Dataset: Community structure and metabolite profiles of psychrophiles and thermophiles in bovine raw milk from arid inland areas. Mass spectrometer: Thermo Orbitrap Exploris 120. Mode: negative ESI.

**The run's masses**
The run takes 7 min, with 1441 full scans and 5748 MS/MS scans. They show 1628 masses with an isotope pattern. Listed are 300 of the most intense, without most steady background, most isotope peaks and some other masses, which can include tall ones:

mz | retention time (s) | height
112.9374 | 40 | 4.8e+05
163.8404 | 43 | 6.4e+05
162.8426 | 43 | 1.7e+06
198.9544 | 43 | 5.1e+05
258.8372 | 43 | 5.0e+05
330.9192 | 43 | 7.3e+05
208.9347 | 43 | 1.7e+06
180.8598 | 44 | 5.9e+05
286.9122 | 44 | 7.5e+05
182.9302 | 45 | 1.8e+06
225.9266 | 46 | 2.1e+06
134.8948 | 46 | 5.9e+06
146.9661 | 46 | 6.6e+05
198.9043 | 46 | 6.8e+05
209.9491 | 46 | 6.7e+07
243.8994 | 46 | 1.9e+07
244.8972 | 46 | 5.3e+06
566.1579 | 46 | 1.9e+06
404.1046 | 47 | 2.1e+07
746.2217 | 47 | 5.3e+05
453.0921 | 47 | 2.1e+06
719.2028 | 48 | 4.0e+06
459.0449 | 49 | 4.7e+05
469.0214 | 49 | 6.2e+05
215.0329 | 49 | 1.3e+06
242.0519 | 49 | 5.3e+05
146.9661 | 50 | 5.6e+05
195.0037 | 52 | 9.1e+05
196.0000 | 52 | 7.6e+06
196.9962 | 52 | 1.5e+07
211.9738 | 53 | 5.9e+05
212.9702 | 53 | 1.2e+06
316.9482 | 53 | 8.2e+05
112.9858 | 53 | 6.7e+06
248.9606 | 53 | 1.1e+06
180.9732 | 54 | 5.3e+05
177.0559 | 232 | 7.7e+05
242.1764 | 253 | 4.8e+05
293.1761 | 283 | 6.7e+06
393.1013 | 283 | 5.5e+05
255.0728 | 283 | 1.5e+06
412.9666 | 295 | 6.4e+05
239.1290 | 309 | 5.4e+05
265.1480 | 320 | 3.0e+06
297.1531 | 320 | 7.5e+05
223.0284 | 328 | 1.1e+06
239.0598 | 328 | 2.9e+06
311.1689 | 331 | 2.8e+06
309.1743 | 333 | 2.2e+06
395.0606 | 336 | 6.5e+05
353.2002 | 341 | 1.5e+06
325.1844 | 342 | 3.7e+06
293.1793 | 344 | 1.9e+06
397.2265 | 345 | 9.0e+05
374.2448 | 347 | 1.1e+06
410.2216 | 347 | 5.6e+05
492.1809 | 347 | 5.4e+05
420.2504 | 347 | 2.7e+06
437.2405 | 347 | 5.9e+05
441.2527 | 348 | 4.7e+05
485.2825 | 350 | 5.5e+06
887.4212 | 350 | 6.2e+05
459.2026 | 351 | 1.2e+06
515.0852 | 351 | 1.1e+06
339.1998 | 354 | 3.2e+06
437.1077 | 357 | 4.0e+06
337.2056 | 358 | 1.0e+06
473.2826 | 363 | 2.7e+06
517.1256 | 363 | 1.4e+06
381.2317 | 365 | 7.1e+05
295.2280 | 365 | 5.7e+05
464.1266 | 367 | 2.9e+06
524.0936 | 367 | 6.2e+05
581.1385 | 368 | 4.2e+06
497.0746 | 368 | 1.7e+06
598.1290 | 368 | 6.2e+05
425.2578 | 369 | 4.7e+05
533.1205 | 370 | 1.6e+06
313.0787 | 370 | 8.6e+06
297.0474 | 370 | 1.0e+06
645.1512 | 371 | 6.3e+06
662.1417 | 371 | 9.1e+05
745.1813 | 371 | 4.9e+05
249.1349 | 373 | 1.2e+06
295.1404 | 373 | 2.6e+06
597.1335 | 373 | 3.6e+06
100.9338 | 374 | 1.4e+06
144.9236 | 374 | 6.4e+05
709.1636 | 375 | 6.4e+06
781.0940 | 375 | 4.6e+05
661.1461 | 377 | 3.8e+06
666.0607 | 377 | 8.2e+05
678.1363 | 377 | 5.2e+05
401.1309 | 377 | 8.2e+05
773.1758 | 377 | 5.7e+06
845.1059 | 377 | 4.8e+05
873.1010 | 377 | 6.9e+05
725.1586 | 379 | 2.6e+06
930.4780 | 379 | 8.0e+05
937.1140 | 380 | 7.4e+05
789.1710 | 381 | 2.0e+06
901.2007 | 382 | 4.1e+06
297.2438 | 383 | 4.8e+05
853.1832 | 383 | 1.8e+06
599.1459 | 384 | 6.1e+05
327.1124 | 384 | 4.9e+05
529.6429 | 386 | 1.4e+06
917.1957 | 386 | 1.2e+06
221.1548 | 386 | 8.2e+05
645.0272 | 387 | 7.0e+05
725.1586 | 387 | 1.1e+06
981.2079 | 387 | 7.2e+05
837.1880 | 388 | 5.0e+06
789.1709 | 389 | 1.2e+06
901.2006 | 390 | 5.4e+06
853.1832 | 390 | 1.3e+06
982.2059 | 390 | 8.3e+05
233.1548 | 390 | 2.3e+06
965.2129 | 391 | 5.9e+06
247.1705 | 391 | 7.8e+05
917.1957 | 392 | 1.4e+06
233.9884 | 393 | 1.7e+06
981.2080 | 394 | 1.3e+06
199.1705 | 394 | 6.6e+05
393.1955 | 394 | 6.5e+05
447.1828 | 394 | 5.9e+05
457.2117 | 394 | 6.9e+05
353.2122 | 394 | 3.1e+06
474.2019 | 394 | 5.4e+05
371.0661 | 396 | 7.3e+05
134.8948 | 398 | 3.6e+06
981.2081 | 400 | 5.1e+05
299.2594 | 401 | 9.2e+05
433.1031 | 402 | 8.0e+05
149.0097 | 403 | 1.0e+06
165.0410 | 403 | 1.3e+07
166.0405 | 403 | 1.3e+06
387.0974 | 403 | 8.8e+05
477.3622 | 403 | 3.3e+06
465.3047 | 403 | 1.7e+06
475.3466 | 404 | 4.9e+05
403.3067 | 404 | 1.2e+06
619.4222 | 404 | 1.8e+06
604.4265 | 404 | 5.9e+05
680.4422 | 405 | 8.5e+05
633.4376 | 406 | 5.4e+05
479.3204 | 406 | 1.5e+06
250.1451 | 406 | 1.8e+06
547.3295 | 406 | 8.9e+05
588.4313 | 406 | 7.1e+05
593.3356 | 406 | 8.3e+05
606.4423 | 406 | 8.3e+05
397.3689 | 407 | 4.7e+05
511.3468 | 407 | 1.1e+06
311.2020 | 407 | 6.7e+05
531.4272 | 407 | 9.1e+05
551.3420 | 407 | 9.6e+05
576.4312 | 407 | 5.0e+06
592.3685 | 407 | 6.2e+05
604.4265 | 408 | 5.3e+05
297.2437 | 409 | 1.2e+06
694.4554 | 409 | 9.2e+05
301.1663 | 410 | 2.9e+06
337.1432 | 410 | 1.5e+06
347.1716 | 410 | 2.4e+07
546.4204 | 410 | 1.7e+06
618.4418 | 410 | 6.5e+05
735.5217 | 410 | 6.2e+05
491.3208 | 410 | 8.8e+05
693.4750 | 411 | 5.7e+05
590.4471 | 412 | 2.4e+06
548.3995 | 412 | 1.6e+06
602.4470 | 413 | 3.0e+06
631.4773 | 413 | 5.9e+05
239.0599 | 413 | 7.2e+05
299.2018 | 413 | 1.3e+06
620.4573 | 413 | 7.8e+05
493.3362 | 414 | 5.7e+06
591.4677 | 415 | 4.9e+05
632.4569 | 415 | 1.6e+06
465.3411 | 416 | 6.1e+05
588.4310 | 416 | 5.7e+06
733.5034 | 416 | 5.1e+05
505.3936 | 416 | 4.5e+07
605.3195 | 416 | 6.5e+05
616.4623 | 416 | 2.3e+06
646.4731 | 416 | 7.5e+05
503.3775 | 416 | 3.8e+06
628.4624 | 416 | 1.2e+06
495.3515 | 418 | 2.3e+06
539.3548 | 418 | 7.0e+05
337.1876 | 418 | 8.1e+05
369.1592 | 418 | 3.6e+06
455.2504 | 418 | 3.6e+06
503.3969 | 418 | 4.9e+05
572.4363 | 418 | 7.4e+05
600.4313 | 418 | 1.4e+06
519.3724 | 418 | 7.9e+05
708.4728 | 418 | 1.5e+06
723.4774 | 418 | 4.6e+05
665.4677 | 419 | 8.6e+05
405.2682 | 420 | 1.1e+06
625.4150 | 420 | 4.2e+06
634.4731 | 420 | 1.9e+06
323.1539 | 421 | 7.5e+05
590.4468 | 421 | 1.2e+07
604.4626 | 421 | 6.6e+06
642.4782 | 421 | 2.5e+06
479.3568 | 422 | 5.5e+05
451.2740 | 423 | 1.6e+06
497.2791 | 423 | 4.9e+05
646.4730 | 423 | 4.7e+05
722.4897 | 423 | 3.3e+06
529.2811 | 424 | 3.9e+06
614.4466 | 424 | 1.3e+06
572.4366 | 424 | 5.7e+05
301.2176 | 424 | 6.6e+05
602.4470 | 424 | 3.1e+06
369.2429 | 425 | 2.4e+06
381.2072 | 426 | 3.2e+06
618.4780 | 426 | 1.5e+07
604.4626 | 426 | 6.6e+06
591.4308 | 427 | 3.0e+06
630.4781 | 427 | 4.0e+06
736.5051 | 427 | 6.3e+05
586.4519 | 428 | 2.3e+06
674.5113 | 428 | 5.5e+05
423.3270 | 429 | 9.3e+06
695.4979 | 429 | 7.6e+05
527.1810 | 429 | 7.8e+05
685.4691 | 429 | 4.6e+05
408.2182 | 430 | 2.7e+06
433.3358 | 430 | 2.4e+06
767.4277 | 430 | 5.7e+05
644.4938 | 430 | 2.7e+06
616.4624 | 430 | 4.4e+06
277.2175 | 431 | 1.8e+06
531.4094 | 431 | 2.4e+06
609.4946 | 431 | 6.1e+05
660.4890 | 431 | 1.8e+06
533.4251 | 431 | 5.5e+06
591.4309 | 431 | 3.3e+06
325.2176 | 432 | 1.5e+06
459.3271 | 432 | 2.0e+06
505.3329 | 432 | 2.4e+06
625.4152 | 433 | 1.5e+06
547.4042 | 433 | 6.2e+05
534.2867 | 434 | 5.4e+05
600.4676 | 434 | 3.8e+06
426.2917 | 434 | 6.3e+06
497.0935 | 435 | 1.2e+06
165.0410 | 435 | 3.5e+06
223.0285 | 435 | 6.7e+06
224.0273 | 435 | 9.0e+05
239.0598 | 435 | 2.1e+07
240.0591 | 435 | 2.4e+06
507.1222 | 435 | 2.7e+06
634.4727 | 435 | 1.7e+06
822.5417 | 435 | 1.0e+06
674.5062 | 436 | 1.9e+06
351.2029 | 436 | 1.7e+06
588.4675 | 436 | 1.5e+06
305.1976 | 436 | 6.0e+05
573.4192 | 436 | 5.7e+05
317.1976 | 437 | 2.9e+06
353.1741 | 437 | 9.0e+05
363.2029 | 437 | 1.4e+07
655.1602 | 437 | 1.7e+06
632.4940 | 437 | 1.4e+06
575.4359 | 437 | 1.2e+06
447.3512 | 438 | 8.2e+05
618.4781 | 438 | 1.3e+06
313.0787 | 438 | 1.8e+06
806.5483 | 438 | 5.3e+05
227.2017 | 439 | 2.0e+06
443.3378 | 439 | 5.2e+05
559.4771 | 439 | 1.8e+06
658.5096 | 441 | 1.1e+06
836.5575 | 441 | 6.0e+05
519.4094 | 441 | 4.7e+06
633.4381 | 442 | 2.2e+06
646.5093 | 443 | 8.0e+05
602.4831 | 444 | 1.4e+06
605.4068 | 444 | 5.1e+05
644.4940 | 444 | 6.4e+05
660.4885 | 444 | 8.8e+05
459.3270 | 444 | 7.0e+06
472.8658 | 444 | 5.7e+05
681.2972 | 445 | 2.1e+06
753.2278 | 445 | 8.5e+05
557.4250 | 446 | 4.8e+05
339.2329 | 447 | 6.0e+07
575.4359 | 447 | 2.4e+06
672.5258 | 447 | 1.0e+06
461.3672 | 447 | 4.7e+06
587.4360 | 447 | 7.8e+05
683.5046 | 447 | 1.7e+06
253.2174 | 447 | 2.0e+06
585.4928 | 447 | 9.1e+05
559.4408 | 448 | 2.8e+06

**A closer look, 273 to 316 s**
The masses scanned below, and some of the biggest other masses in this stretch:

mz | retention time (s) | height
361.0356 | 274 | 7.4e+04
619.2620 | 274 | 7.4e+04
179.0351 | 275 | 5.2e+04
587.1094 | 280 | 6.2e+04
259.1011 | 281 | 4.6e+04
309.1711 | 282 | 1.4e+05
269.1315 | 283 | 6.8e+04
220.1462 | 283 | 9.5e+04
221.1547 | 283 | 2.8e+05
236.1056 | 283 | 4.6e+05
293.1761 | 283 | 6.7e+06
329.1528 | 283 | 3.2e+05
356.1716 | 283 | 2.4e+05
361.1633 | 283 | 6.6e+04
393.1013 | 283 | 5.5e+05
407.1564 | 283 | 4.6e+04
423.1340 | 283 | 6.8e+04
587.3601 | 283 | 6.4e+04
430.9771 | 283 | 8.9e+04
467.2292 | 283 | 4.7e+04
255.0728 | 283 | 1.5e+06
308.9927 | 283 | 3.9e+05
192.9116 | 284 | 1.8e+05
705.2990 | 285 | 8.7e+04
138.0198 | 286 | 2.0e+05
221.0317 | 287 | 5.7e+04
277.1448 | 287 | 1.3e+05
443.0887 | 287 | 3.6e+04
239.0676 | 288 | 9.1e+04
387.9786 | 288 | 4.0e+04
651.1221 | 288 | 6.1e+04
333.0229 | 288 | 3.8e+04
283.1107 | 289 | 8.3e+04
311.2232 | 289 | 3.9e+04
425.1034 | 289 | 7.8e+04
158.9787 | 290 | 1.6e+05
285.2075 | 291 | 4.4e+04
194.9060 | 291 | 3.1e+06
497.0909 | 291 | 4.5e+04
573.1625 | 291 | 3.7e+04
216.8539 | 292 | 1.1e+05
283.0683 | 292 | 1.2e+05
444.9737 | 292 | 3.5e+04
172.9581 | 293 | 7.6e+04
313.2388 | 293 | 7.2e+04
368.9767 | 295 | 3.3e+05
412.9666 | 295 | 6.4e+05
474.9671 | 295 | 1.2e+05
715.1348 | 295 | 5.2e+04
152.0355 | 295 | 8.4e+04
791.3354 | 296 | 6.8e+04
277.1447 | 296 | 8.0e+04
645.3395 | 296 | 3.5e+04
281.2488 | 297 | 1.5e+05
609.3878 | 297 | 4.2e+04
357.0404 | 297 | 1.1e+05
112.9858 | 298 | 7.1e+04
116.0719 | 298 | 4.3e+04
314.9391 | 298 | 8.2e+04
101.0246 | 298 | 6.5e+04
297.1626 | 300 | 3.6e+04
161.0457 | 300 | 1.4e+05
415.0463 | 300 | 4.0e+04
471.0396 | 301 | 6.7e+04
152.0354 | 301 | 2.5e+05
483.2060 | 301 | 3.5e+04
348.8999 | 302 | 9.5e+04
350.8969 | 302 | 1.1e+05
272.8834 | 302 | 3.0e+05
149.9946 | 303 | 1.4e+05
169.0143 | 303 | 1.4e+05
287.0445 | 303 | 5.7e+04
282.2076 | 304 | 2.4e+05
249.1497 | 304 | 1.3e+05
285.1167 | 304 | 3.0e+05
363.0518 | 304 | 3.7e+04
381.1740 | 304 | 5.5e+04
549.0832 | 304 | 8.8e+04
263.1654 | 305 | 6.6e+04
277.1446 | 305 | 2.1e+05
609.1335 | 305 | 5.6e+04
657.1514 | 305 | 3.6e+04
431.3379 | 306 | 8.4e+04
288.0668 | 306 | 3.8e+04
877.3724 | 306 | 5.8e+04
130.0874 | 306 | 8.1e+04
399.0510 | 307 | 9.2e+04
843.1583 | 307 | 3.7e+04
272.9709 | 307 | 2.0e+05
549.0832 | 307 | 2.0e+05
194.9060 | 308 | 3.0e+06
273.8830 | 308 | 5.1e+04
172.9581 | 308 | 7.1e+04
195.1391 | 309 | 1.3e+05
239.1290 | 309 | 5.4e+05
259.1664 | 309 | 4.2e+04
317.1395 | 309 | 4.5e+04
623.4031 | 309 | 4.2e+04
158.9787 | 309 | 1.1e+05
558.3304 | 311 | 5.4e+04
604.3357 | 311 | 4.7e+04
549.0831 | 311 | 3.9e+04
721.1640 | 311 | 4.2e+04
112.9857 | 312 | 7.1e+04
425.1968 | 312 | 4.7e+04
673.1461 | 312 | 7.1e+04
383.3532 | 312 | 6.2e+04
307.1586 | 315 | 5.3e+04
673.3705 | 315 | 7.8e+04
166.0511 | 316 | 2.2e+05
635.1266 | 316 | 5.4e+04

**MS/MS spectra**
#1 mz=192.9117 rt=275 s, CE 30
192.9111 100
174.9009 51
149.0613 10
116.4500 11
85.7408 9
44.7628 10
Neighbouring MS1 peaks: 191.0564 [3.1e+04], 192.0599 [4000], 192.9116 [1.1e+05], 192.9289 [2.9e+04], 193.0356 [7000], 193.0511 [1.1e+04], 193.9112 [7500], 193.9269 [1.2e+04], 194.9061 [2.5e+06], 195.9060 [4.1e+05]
Reads as inorganic or metal-containing ion. This scan alone may not settle the call. Confidence 0.78.

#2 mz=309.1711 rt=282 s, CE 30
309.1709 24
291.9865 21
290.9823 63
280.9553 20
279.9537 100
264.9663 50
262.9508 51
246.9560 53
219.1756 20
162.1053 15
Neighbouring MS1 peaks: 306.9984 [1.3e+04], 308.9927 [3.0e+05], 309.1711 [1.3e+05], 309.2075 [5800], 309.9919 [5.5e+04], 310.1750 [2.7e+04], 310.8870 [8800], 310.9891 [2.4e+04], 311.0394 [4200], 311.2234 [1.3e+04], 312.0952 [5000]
Tentative composition C17H25O5-. The call may need more than this one scan. Much of the strong signal is not assigned to this ion. The spectrum may be mixed.

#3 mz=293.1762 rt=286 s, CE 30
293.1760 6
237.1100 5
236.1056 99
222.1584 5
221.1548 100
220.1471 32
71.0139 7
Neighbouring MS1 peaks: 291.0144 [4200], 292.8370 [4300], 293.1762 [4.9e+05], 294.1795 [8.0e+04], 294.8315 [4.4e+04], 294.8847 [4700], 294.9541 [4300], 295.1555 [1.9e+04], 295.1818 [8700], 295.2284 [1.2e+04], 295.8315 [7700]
The ion is C17H25O4-. Confidence 1.00. Class: Prenol lipids.
Peak assignments:
- 71.0139 = C3H3O2-
- 220.1471 = C14H20O2-•
- 221.1548 = C14H21O2-
- 236.1056 = C13H16O4-•
- 293.1760 = C17H25O4- precursor

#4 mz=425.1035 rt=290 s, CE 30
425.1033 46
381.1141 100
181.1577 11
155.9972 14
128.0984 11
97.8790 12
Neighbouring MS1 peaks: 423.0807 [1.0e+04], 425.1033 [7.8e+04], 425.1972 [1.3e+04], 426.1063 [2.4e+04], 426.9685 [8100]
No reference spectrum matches. Formula candidates: C18H21N2O8S- 0.23. Precursor loses CO2 to 381.1141.

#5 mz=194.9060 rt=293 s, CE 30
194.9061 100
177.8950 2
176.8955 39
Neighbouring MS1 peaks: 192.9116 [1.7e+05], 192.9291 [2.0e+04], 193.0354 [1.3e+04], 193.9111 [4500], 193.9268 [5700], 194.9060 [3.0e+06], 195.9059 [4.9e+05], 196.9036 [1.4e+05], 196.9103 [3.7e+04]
Reads as inorganic or metal-containing ion. Confidence 0.80.

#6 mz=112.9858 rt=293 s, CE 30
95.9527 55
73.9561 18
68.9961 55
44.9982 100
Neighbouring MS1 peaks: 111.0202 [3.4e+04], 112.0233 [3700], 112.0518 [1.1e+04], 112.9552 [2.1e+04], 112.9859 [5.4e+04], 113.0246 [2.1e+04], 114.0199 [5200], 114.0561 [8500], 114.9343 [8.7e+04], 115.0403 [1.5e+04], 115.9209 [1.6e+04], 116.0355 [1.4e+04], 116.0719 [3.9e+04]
The ion is C2F3O2-. Much of the strong signal is not assigned to this ion.

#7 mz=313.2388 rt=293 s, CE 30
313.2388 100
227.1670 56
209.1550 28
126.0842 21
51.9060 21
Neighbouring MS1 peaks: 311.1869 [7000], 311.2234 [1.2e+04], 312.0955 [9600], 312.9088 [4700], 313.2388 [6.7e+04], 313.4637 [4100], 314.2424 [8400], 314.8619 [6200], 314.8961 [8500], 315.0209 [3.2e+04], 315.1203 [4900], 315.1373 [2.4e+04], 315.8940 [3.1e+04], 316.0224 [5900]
The ion is C18H33O4-. This scan alone may not settle the call.

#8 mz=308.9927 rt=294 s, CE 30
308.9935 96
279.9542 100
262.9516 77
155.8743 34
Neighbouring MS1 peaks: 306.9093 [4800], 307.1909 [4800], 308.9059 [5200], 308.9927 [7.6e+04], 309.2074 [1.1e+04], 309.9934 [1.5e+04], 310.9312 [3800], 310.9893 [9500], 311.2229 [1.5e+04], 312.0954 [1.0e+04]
Reads as inorganic or metal-containing ion. This scan alone may not settle the call. Confidence 0.78.

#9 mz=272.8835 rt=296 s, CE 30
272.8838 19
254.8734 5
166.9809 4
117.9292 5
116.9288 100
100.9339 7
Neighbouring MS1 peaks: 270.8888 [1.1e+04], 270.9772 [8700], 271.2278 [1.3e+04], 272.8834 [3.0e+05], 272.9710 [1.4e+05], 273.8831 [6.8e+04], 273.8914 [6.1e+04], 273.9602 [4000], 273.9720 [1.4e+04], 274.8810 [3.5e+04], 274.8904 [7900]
Reads as inorganic or metal-containing ion. Confidence 0.80.

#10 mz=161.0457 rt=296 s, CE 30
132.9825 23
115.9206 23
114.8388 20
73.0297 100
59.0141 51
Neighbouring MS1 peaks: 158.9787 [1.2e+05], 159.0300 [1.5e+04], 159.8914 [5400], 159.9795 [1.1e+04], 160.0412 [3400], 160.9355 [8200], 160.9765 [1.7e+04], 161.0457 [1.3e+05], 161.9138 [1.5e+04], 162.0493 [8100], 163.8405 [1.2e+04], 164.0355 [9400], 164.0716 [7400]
Ion C6H9O5-, likely [M-H]- of C6H10O5; structure open. Confidence 0.82.
Peak assignments:
- 59.0141 = C2H3O2-
- 73.0297 = C3H5O2-
Chance of each structure for C6H10O5 [M-H]-:
- 2,3,5-trihydroxy-6-methyloxan-4-one, CC1OC(O)C(O)C(=O)C1O (in silico) (0.07)
- CCC(=O)OCC(O)C(=O)O (in silico) (0.03)
- none of these (0.90)

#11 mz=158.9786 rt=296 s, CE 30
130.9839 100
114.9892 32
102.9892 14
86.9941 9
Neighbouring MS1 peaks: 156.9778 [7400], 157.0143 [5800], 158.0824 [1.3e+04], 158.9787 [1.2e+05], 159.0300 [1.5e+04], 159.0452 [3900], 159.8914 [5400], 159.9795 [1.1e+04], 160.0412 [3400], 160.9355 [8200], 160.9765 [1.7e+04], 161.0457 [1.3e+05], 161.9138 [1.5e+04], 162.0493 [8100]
Likely magnesium adduct ion: MgC3H3O6-. Confidence 0.86.

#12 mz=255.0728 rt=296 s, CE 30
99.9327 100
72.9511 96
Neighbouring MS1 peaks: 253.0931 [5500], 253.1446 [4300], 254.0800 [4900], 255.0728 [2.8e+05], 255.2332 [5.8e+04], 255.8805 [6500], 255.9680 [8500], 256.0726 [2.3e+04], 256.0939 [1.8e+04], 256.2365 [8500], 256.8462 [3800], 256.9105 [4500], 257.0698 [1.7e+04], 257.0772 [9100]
Tentative composition C8H15O9-. This ion alone may not settle the call.

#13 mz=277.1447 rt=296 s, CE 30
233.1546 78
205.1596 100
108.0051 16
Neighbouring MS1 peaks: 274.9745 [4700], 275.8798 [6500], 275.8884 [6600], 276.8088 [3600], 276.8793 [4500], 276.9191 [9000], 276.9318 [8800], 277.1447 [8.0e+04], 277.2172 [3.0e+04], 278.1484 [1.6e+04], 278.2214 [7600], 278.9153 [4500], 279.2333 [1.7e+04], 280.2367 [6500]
Ion C16H21O4-, likely [M-H]- of C16H22O4; structure open. Confidence 0.70.
Peak assignments:
- 205.1596 = C14H21O-
- 233.1546 = C15H21O2-

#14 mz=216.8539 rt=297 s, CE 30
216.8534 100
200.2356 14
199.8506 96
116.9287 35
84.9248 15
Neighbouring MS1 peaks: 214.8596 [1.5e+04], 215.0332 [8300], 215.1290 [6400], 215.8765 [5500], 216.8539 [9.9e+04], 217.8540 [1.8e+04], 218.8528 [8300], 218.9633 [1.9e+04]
Reads as inorganic or metal-containing ion. Confidence 0.65.

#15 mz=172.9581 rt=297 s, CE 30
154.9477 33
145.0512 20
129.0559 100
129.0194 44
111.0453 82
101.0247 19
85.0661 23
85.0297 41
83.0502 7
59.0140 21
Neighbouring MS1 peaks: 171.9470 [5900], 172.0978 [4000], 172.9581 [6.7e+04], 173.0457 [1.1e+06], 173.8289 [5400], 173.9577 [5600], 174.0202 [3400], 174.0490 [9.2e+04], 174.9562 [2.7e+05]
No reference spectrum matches. No confident formula. Precursor loses H2O to 154.9477. The spectrum may be mixed.

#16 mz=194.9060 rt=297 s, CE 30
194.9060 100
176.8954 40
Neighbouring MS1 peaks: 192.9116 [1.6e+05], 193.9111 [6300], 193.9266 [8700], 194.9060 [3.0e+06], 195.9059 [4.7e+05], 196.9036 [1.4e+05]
Reads as inorganic or metal-containing ion. Confidence 0.80.

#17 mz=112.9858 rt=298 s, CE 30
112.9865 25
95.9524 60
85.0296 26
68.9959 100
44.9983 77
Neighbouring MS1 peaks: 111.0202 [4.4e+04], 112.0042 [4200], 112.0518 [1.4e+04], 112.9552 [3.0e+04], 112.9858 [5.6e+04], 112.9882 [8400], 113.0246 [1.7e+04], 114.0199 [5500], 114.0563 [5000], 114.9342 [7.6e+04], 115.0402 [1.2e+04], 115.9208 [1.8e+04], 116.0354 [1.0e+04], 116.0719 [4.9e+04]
The ion is C2F3O2-. The spectrum may be mixed.

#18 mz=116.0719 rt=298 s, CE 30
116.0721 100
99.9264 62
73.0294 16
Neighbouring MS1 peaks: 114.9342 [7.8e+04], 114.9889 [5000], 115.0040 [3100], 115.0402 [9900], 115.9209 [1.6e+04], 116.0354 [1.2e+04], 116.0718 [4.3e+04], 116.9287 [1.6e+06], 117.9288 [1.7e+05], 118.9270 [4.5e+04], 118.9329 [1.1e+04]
Tentative composition C5H10NO2-.

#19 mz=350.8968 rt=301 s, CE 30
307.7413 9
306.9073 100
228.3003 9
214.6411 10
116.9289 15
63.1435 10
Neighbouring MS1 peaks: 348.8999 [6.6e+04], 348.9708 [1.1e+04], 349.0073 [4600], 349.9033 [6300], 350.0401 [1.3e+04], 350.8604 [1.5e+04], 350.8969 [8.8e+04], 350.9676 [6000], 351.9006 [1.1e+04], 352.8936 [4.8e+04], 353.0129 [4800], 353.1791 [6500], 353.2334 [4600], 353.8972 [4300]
Tentative composition C13H5Cl4O3-. What was isolated is the M+2 isotope of that ion.

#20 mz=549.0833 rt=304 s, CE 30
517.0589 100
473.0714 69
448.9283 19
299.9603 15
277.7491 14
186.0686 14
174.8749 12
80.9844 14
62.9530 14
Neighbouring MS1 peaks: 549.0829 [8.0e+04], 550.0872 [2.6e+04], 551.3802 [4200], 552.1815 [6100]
The ion is C31H17O10-. This scan alone may not settle the call.

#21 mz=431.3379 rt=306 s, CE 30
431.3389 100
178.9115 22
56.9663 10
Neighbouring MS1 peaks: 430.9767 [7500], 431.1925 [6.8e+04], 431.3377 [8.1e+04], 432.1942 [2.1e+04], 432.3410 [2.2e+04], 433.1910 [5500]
Tentative composition C24H47O6-. This scan alone may not settle the call.

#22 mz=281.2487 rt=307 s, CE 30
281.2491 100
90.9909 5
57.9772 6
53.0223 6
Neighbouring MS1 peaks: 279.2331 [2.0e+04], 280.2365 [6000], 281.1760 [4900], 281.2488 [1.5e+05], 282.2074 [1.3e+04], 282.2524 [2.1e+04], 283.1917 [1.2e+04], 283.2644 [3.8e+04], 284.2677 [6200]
Tentative composition C18H33O2-. Possibly formed in the source.

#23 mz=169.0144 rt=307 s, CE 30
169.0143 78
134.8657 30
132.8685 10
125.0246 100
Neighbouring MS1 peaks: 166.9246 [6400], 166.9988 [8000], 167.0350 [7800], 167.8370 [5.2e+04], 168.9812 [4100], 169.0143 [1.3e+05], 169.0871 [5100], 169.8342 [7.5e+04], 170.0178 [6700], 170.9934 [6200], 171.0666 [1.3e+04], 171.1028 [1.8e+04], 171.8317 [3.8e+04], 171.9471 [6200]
[M-H]- of C7H6O5; best candidate, uncertain: Gallic acid, O=C(O)c1cc(O)c(O)c(O)c1. Confidence 0.52.
Peak assignments:
- 125.0246 = C6H5O3-
- 169.0143 = C7H5O5- precursor
Chance of each structure for C7H6O5 [M-H]-:
- Gallic acid, O=C(O)c1cc(O)c(O)c(O)c1 (0.52)
- Phloroglucinol carboxylic acid, O=C(O)c1c(O)cc(O)cc1O (0.08)
- none of these (0.40)

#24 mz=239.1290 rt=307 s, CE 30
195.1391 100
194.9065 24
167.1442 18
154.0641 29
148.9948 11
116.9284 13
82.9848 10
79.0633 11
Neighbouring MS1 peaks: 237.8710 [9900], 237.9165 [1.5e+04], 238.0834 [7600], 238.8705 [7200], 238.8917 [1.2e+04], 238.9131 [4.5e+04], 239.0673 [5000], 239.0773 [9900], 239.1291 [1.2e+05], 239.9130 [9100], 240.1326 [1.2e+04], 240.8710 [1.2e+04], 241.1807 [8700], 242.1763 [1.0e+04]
Ion C13H19O4-, likely [M-H]- of C13H20O4; structure open. This scan alone may not settle the call. Confidence 0.74.
Peak assignments:
- 154.0641 = C8H10O3-•
- 167.1442 = C11H19O-
- 195.1391 = C12H19O2-

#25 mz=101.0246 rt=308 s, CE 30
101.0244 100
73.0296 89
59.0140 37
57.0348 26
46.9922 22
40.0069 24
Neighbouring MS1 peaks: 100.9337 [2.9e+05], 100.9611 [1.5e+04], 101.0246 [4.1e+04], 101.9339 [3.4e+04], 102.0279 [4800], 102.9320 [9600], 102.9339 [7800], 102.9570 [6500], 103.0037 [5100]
The ion is C4H5O3-. Confidence 1.00.
Peak assignments:
- 57.0348 = C3H5O-
- 59.0140 = C2H3O2-
- 73.0296 = C3H5O2-
- 101.0244 = C4H5O3- precursor

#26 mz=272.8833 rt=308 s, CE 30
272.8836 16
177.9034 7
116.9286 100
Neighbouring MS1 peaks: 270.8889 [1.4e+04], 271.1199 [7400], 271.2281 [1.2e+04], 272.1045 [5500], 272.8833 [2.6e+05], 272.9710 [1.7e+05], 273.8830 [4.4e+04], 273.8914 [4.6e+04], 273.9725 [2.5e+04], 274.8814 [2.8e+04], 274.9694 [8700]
Reads as inorganic or metal-containing ion. Confidence 0.80.

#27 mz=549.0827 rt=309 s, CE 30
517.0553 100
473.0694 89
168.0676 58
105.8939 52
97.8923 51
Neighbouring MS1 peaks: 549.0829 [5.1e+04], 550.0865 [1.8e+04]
Ion C31H17O10-, likely [M-H]- of C31H18O10; structure open. This scan alone may not settle the call. Confidence 0.92.

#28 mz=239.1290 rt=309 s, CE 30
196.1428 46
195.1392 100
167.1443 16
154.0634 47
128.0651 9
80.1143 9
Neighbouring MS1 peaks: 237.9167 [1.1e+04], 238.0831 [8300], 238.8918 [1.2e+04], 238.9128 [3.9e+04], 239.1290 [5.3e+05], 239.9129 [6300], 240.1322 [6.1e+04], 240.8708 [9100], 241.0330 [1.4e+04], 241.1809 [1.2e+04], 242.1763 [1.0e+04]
Ion C13H19O4-, likely [M-H]- of C13H20O4; structure open. Confidence 0.95.
Peak assignments:
- 154.0634 = C8H10O3-•
- 167.1443 = C11H19O-
- 195.1392 = C12H19O2-
Chance of each structure for C13H20O4 [M-H]-:
- CC(C)CC(=O)C1=C(O)C(CC(C)C)OC1=O (0.07)
- CC(C)(C)C(=O)C1(O)OC(=O)C=C1C(C)(C)C (in silico) (0.07)
- none of these (0.86)

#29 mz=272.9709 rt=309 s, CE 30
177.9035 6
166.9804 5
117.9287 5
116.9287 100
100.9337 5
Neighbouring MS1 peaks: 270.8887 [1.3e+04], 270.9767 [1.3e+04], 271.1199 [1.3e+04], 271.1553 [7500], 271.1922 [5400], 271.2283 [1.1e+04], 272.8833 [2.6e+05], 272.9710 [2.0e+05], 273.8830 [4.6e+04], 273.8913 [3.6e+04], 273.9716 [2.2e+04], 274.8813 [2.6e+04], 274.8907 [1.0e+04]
Reads as inorganic or metal-containing ion. Confidence 0.80. The spectrum may be mixed.

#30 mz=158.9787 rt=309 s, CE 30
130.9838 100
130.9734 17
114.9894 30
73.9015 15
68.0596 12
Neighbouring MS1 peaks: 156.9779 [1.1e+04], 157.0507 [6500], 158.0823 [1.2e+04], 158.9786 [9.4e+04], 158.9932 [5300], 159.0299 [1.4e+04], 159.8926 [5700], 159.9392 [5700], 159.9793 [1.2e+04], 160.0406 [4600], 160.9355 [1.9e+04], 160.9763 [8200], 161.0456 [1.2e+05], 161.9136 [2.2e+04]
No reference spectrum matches. No confident formula. Precursor loses CO to 130.9838, CO2 to 114.9894.

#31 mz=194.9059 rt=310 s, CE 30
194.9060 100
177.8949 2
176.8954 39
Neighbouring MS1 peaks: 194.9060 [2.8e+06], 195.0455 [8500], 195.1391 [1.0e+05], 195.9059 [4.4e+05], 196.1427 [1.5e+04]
Reads as inorganic or metal-containing ion. Confidence 0.80.

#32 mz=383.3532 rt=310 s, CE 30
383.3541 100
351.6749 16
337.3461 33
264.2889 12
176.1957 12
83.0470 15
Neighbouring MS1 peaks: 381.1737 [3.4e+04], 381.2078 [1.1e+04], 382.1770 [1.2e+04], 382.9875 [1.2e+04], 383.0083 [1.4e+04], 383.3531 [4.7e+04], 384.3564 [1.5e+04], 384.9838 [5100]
Tentative composition C24H47O3-.

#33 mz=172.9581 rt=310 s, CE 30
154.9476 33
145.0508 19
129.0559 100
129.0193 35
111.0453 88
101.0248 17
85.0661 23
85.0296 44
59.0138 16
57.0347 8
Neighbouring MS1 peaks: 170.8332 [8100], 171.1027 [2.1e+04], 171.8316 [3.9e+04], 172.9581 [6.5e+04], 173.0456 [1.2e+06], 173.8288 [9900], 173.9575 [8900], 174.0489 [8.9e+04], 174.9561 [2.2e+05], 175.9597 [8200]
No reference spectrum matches. No confident formula. Precursor loses H2O to 154.9476. The spectrum may be mixed.

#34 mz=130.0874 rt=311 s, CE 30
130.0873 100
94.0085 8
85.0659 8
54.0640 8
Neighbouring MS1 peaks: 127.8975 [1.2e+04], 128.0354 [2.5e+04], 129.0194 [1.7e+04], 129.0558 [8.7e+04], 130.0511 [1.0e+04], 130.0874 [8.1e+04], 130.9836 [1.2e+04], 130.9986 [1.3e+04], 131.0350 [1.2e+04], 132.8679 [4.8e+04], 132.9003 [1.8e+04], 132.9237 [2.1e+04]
Ion C6H12NO2-, likely [M-H]- of C6H13NO2; structure open.

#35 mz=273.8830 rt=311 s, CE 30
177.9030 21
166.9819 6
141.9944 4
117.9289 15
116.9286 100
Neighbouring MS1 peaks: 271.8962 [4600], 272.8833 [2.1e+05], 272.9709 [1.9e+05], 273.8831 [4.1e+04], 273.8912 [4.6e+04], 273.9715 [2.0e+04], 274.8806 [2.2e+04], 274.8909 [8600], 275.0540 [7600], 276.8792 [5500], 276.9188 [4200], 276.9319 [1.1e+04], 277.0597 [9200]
Reads as inorganic or metal-containing ion. Confidence 0.80. The spectrum may be mixed.

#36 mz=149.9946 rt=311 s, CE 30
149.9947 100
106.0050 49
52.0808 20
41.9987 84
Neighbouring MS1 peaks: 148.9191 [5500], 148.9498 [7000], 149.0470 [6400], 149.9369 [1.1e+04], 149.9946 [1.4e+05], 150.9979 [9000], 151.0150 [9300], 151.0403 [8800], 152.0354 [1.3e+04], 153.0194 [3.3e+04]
The ion is C5N3O3-. This scan alone may not settle the call.

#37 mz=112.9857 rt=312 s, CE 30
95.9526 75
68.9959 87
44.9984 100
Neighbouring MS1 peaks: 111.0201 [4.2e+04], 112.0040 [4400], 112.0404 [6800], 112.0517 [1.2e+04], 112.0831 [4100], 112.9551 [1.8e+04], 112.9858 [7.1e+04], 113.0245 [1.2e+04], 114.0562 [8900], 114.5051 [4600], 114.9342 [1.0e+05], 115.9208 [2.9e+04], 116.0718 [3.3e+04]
The ion is C2F3O2-. Much of the strong signal is not assigned to this ion.

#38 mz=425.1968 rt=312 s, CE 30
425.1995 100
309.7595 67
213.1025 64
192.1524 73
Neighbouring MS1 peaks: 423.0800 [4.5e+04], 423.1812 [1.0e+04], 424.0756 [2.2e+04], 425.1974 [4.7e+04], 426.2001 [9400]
Tentative composition C25H29O6-. This scan alone may not settle the call.

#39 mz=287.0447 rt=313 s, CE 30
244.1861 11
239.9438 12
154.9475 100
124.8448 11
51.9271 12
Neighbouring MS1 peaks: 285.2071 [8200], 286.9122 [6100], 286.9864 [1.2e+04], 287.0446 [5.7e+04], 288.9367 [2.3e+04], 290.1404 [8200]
Reads as inorganic or metal-containing ion. Confidence 0.65.

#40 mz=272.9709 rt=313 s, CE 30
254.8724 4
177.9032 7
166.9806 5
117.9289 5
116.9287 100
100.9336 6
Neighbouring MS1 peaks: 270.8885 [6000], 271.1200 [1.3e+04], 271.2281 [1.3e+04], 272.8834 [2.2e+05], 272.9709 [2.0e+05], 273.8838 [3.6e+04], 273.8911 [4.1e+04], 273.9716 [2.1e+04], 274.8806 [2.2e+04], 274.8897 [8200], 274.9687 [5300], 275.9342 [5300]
Reads as inorganic or metal-containing ion. Confidence 0.80. The spectrum may be mixed.

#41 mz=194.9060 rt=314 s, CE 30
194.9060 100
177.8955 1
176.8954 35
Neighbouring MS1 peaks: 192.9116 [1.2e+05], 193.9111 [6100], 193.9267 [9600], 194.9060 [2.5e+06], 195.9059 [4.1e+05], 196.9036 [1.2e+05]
Reads as inorganic or metal-containing ion. Confidence 0.80.

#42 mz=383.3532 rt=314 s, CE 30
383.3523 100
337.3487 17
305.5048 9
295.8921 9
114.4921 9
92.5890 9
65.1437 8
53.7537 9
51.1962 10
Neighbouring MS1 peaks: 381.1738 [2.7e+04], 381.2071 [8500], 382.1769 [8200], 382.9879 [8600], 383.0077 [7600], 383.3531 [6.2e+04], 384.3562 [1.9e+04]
Tentative composition C24H47O3-. This scan alone may not settle the call.

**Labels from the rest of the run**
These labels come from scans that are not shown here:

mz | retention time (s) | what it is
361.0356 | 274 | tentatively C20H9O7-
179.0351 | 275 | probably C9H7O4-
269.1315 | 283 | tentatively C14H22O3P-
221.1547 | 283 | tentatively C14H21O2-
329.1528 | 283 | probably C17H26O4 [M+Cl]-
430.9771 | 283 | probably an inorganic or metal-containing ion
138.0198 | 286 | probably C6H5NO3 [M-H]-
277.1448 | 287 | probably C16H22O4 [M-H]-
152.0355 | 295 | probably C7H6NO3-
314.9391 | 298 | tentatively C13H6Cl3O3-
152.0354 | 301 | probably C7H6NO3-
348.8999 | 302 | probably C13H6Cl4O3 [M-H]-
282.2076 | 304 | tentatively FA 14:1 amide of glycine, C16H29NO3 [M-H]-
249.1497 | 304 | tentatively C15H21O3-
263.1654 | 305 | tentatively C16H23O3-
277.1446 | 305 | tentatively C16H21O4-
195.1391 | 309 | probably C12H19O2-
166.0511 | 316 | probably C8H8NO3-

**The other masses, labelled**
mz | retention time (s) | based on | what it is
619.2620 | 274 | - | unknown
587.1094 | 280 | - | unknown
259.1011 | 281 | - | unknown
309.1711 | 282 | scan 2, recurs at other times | tentatively C17H25O5- (the spectrum may be mixed) (perhaps background, or a peak's tail)
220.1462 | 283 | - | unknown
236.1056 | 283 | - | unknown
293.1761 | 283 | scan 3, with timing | probably [M-H]- of the molecule that gives 329.1528 (C17H26O4)
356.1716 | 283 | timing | probably [M+NO3]- of the molecule that gives 329.1528 (C17H26O4)
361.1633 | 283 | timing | probably [M-H+HCOONa]- of the molecule that gives 329.1528 (C17H26O4)
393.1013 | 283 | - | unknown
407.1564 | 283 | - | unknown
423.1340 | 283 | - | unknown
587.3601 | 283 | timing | probably [2M-H]- of the molecule that gives 329.1528 (C17H26O4)
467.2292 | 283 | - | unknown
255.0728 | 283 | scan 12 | tentatively C8H15O9-
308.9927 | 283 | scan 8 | probably an inorganic or metal-containing ion
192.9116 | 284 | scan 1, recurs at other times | probably an inorganic or metal-containing ion (perhaps background, or a peak's tail)
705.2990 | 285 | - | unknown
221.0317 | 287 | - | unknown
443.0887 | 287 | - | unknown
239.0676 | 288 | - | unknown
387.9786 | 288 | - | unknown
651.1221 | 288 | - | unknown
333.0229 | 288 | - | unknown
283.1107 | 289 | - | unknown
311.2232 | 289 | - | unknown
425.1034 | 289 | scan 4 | unknown
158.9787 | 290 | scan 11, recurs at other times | probably a magnesium adduct ion (perhaps background, or a peak's tail)
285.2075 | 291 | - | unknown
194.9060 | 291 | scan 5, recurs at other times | probably an inorganic or metal-containing ion (perhaps background, or a peak's tail)
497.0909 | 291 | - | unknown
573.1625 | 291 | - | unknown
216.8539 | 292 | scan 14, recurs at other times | probably an inorganic or metal-containing ion (perhaps background, or a peak's tail)
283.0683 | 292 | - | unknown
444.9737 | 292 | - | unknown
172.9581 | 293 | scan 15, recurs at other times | unknown (perhaps background, or a peak's tail)
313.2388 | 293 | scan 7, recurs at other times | probably C18H33O4- (perhaps background, or a peak's tail)
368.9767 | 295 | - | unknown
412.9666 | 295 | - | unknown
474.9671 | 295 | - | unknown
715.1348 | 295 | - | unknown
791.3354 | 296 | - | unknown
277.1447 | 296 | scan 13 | probably C16H22O4 [M-H]-
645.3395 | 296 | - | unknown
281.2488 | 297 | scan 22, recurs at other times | tentatively C18H33O2- (perhaps background, or a peak's tail)
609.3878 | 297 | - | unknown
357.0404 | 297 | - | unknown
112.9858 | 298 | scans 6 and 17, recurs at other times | probably C2F3O2- (the spectrum may be mixed) (perhaps background, or a peak's tail)
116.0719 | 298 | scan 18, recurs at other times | tentatively C5H10NO2- (perhaps background, or a peak's tail)
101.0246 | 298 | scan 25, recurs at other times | C4H5O3- (perhaps background, or a peak's tail)
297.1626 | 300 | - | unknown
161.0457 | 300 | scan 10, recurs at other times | probably C6H10O5 [M-H]- (perhaps background, or a peak's tail)
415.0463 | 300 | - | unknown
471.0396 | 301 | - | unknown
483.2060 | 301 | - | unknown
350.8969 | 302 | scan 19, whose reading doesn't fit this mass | unknown
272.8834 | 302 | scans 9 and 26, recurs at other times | probably an inorganic or metal-containing ion (perhaps background, or a peak's tail)
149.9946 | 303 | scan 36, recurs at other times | probably C5N3O3- (perhaps background, or a peak's tail)
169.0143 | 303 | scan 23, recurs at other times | tentatively Gallic acid, C7H6O5 [M-H]- (perhaps background, or a peak's tail)
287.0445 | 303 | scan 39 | probably an inorganic or metal-containing ion
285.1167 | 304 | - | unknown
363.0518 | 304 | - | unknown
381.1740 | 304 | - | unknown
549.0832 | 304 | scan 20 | probably C31H17O10-
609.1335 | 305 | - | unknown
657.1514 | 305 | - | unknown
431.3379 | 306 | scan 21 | tentatively C24H47O6-
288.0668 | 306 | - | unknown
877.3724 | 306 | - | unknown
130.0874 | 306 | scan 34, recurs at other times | probably C6H13NO2 [M-H]- (perhaps background, or a peak's tail)
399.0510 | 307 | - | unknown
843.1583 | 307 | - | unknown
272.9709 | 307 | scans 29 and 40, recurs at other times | probably an inorganic or metal-containing ion (perhaps background, or a peak's tail)
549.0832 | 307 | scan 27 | probably C31H18O10 [M-H]-
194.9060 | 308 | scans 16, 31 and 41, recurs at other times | probably an inorganic or metal-containing ion (perhaps background, or a peak's tail)
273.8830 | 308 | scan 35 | probably an inorganic or metal-containing ion
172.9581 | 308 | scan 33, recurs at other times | unknown (perhaps background, or a peak's tail)
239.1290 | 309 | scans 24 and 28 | probably C13H20O4 [M-H]-
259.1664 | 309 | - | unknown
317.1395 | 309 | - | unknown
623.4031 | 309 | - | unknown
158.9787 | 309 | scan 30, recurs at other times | unknown (perhaps background, or a peak's tail)
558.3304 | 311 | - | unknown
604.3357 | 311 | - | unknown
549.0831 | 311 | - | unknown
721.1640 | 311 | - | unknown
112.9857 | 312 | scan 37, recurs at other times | probably C2F3O2- (the spectrum may be mixed) (perhaps background, or a peak's tail)
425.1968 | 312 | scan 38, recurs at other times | tentatively C25H29O6- (perhaps background, or a peak's tail)
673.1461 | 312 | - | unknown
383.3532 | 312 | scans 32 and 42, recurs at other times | tentatively C24H47O3- (perhaps background, or a peak's tail)
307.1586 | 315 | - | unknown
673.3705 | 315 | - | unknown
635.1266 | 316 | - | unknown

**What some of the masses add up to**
- At 283 s, 5 masses probably come from one molecule, C17H26O4: 329.1528 [M+Cl]-, 293.1761 [M-H]-, 356.1716 [M+NO3]-, 361.1633 [M-H+HCOONa]- and 587.3601 [2M-H]-.